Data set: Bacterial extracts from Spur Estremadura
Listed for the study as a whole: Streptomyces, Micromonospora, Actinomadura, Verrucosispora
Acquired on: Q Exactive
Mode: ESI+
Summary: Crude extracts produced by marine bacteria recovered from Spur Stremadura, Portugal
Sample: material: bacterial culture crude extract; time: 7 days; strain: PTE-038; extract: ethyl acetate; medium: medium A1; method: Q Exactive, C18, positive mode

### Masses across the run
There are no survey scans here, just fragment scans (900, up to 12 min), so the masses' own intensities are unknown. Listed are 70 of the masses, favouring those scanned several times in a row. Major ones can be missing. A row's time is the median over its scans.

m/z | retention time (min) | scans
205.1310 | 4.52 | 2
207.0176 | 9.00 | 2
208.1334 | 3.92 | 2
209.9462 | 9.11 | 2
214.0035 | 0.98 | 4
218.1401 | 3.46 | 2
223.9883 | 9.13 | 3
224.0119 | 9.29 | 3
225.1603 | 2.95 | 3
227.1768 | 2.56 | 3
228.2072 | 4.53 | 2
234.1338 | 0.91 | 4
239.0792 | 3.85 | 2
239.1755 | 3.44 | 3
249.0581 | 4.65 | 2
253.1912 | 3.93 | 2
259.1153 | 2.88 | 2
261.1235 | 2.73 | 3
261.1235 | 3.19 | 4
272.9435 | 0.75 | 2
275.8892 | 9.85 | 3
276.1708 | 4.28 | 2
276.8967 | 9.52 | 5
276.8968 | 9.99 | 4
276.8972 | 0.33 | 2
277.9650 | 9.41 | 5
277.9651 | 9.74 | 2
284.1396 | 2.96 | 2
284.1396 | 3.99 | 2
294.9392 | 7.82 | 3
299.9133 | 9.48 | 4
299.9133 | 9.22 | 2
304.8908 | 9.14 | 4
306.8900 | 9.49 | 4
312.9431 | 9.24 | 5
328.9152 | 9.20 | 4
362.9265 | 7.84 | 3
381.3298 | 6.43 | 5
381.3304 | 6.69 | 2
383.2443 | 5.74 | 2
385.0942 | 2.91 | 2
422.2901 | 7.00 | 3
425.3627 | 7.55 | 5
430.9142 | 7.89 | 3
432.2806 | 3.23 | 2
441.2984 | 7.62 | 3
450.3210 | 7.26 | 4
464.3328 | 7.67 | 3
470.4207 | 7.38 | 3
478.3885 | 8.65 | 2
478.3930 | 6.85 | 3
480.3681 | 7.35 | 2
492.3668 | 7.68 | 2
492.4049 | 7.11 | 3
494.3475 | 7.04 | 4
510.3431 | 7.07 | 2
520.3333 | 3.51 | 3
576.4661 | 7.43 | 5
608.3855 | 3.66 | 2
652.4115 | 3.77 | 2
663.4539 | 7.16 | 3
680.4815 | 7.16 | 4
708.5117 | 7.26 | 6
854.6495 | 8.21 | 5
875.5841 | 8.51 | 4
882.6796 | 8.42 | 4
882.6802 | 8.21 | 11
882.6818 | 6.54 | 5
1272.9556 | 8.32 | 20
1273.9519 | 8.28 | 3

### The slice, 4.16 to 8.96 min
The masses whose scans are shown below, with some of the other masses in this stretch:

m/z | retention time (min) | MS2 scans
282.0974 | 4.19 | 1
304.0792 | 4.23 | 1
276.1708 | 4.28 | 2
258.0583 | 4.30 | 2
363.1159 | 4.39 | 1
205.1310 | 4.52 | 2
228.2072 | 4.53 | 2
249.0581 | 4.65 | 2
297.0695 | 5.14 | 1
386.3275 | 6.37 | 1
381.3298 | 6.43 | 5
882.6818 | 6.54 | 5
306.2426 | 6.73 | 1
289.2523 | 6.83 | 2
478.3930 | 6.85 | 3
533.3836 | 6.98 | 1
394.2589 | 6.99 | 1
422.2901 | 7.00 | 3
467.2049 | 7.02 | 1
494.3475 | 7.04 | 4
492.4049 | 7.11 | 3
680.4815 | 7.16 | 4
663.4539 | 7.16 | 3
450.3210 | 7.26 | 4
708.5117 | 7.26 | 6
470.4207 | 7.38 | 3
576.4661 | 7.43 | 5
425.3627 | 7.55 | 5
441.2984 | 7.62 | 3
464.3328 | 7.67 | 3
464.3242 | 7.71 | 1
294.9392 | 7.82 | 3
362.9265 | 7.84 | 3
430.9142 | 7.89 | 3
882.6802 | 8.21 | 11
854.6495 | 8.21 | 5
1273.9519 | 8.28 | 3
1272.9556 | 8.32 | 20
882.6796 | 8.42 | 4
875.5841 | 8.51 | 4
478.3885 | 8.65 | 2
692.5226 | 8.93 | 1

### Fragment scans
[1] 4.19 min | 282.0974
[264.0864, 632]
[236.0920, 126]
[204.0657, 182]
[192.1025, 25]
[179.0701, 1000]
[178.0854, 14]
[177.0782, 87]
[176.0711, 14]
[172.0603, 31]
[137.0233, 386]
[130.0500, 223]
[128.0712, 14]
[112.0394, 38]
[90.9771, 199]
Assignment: Best ion formula, uncertain: C13H16NO6+. Confidence 0.89.
Annotated peaks:
m/z 130.0500 C5H8NO3+
m/z 137.0233 C7H5O3+
m/z 179.0701 C10H11O3+
m/z 204.0657 C11H10NO3+ (loss of C2H6O3)
m/z 236.0920 C12H14NO4+ (loss of CH2O2)
m/z 264.0864 C13H14NO5+ (loss of H2O)

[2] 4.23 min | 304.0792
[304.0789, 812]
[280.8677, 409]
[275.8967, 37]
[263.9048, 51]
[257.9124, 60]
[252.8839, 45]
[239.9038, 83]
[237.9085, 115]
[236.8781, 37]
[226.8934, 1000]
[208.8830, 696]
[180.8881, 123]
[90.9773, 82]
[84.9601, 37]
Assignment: Best ion formula, uncertain: C13H15NNaO6+. Another ion of the same compound would help confirm this. Much of the strong signal is not assigned to this ion.

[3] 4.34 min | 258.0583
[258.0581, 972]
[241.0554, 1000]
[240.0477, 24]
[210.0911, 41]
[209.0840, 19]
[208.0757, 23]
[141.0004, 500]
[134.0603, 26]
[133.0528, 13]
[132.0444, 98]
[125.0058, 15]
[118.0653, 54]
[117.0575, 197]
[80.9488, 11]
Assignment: Ion C14H12NO2S+, likely [M+H]+ of C14H11NO2S; structure open. Confidence 0.93. Likely class: Indoles and derivatives.
Ranked candidates for C14H11NO2S [M+H]+:
O=S(c1ccc(O)cc1)c1c[nH]c2ccccc12 (in silico), p=0.21
not listed, p=0.79
Annotated peaks:
m/z 117.0575 C8H7N+•
m/z 118.0653 C8H8N+
m/z 132.0444 C8H6NO+
m/z 141.0004 C6H5O2S+
m/z 210.0911 C14H12NO+ (loss of OS)
m/z 241.0554 C14H11NOS+•
m/z 258.0581 C14H12NO2S+ precursor

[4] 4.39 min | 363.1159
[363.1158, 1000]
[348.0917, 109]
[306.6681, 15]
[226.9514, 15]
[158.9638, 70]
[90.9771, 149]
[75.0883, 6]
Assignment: Best ion formula, uncertain: C21H19N2O2S+.

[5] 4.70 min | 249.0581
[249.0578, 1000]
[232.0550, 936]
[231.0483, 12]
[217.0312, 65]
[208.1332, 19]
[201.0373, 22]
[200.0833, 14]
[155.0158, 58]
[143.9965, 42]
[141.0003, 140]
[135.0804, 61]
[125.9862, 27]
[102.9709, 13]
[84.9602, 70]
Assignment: Level 4: C13H13O3S+.
Annotated peaks:
m/z 135.0804 C9H11O+
m/z 141.0003 C6H5O2S+
m/z 155.0158 C7H7O2S+ (loss of C6H6O)
m/z 217.0312 C12H9O2S+ (loss of CH4O)
m/z 232.0550 C13H12O2S+•
m/z 249.0578 C13H13O3S+ precursor

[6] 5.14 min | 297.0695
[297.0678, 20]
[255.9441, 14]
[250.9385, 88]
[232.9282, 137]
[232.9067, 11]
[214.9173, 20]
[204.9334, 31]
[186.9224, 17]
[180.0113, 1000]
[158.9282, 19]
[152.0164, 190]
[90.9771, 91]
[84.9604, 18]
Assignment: Ranked ion formulas (unconfirmed): C16H13N2O2S+, score 0.25.

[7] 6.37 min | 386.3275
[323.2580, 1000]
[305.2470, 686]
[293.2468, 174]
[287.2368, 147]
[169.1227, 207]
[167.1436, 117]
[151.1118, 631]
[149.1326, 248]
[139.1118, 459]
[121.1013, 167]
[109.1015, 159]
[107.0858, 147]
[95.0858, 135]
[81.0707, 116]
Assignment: Best ion formula, uncertain: C22H44NO4+. Confidence 0.56.
Annotated peaks:
m/z 81.0707 C6H9+
m/z 95.0858 C7H11+
m/z 107.0858 C8H11+
m/z 109.1015 C8H13+
m/z 121.1013 C9H13+
m/z 139.1118 C9H15O+
m/z 149.1326 C11H17+
m/z 151.1118 C10H15O+
m/z 167.1436 C11H19O+
m/z 169.1227 C10H17O2+
m/z 287.2368 C20H31O+
m/z 293.2468 C19H33O2+
m/z 305.2470 C20H33O2+
m/z 323.2580 C20H35O3+

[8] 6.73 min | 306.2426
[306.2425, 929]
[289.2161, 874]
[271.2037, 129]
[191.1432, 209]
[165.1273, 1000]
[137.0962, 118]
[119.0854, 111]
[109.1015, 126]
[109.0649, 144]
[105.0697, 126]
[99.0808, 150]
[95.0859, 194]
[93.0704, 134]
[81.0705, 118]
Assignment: Best ion formula, uncertain: C19H32NO2+. Confidence 0.90.
Annotated peaks:
m/z 81.0705 C6H9+
m/z 93.0704 C7H9+
m/z 95.0859 C7H11+
m/z 99.0808 C6H11O+
m/z 105.0697 C8H9+
m/z 109.0649 C7H9O+
m/z 109.1015 C8H13+
m/z 119.0854 C9H11+
m/z 137.0962 C9H13O+
m/z 165.1273 C11H17O+
m/z 191.1432 C13H19O+
m/z 289.2161 C19H29O2+ (loss of NH3)
m/z 306.2425 C19H32NO2+ precursor

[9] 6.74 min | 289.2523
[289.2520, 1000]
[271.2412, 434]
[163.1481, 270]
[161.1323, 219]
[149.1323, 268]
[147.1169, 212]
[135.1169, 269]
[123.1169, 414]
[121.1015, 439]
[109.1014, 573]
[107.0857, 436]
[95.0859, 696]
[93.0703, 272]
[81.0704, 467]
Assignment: The ion is C20H33O+. Confidence 1.00.
Annotated peaks:
m/z 81.0704 C6H9+
m/z 93.0703 C7H9+
m/z 95.0859 C7H11+
m/z 107.0857 C8H11+
m/z 109.1014 C8H13+
m/z 121.1015 C9H13+
m/z 123.1169 C9H15+
m/z 135.1169 C10H15+
m/z 147.1169 C11H15+
m/z 149.1323 C11H17+
m/z 161.1323 C12H17+
m/z 163.1481 C12H19+
m/z 271.2412 C20H31+ (loss of H2O)
m/z 289.2520 C20H33O+ precursor

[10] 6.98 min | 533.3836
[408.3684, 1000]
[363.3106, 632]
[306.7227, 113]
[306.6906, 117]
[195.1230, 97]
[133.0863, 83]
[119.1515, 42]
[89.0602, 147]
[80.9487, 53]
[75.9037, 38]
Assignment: Fragments with one fitting formula: 133.0863 C6H13O3+, 89.0602 C4H9O2+.

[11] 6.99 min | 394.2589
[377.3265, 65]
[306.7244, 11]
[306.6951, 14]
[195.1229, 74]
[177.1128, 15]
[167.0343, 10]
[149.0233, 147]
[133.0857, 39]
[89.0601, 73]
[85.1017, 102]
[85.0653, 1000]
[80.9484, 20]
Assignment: Ion C22H36NO5+, likely [M+NH4]+ of C22H32O5; structure open. Confidence 0.90. Likely class: Benzene and substituted derivatives.
Ranked candidates for C22H32O5 [M+NH4]+:
1-O-nonyl 2-O-(oxolan-2-ylmethyl) benzene-1,2-dicarboxylate, CCCCCCCCCOC(=O)c1ccccc1C(=O)OCC1CCCO1, p=0.31
not listed, p=0.69
Annotated peaks:
m/z 85.0653 C5H9O+
m/z 85.1017 C6H13+
m/z 149.0233 C8H5O3+
m/z 195.1229 C8H19O5+

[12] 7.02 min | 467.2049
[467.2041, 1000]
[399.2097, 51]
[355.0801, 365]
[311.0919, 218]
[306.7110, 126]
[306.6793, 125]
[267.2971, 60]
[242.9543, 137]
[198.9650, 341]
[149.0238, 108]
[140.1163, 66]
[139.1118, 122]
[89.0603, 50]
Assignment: Best ion formula, uncertain: C25H32NaO7+. Another ion of the same compound would help confirm this.

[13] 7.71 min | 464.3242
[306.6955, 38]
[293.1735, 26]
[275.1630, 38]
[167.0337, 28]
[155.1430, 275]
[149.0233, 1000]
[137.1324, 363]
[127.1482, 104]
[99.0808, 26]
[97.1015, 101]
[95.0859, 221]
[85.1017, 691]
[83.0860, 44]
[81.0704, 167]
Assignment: Fragments with one fitting formula: 137.1324 C10H17+, 127.1482 C9H19+, 97.1015 C7H13+, 95.0859 C7H11+, 85.1017 C6H13+, 81.0704 C6H9+.

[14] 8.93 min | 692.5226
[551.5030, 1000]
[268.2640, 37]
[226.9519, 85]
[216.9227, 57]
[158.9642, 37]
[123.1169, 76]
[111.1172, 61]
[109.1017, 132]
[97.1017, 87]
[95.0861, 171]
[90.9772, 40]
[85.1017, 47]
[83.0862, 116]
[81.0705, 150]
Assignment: PE 32:0, C37H74NO8P, [M+H]+; phosphatidylethanolamine by its class-specific fragments. Sum composition; the individual chains are not resolved.
Annotated peaks:
m/z 81.0705 C6H9+
m/z 83.0862 C6H11+
m/z 85.1017 C6H13+
m/z 95.0861 C7H11+
m/z 97.1017 C7H13+
m/z 109.1017 C8H13+
m/z 111.1172 C8H15+
m/z 123.1169 C9H15+
m/z 551.5030 C35H67O4+

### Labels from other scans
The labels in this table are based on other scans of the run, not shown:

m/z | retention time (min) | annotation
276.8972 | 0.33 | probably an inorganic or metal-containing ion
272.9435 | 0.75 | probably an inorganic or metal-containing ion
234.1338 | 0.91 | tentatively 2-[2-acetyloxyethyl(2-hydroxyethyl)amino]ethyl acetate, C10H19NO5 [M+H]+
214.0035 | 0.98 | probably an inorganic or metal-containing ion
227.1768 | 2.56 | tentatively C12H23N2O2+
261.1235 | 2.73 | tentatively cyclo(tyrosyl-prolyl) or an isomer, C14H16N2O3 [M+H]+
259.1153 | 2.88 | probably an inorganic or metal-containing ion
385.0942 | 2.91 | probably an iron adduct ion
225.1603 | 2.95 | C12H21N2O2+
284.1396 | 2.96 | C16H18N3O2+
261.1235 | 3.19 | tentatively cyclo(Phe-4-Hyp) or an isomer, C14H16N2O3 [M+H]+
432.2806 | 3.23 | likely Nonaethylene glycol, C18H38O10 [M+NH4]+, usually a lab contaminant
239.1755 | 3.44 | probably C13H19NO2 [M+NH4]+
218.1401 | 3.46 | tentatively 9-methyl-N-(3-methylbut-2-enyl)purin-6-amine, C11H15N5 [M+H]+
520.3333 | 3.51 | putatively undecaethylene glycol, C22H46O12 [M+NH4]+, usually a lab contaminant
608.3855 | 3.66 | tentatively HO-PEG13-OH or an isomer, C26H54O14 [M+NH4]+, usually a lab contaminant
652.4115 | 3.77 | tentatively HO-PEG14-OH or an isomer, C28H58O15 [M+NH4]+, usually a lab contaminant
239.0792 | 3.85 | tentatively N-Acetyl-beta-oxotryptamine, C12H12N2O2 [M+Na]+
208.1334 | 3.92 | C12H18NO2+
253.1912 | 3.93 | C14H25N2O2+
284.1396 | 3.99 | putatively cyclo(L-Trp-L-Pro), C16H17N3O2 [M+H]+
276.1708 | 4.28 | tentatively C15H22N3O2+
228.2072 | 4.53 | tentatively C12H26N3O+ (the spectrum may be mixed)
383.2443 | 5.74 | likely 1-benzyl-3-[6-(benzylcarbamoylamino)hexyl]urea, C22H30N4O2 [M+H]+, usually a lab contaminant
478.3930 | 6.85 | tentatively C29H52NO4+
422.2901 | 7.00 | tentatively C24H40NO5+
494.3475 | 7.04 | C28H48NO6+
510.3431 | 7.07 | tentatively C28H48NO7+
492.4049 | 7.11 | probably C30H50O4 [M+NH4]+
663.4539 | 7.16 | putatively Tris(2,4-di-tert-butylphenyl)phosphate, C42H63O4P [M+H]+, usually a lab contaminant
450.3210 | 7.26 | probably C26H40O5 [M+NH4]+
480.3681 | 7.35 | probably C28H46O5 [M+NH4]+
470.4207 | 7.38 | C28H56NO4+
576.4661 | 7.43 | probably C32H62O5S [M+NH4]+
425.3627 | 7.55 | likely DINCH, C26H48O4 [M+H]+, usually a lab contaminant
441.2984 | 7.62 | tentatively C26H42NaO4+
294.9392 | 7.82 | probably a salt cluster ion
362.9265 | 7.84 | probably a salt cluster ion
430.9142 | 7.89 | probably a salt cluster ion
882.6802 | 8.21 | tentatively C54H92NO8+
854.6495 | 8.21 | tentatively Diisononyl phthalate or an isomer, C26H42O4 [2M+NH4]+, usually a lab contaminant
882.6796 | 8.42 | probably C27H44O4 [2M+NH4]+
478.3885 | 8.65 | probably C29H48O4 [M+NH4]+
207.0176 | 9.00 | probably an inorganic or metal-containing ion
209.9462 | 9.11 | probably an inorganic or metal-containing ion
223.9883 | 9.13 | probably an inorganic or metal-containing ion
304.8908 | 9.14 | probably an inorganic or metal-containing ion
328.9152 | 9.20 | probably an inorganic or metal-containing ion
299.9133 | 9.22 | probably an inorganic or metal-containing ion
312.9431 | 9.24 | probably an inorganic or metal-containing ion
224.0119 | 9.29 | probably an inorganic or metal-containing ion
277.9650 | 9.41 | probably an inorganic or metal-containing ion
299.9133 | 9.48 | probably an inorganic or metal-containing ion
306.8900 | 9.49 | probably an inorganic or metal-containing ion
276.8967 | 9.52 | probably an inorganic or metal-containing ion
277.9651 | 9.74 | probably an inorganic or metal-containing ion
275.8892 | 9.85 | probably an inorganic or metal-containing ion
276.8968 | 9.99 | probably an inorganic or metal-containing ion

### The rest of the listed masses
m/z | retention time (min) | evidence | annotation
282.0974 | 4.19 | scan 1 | tentatively C13H16NO6+
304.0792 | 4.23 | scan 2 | tentatively C13H15NNaO6+ (the spectrum may be mixed)
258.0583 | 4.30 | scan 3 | probably C14H11NO2S [M+H]+
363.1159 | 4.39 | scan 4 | tentatively C21H19N2O2S+
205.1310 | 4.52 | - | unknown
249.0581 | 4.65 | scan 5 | C13H13O3S+
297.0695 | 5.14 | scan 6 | unknown
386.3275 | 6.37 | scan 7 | tentatively C22H44NO4+
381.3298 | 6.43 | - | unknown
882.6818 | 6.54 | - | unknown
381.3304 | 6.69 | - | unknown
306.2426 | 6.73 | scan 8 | tentatively C19H32NO2+
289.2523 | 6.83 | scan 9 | C20H33O+
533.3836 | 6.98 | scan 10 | unknown
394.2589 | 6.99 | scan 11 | probably C22H32O5 [M+NH4]+
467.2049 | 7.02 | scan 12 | tentatively C25H32NaO7+
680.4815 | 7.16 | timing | probably [M+NH4]+ of the molecule that gives 663.4539 (putatively Tris(2,4-di-tert-butylphenyl)phosphate), usually a lab contaminant
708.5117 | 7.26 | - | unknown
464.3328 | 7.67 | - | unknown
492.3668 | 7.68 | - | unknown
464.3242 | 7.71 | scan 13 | unknown
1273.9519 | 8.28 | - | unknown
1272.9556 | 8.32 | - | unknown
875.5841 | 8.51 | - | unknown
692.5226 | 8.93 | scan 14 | PE 32:0, C37H74NO8P [M+H]+

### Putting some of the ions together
- At 7.16 min, 2 masses probably come from one molecule, putatively Tris(2,4-di-tert-butylphenyl)phosphate (C42H63O4P), usually a lab contaminant: 663.4539 [M+H]+ and 680.4815 [M+NH4]+.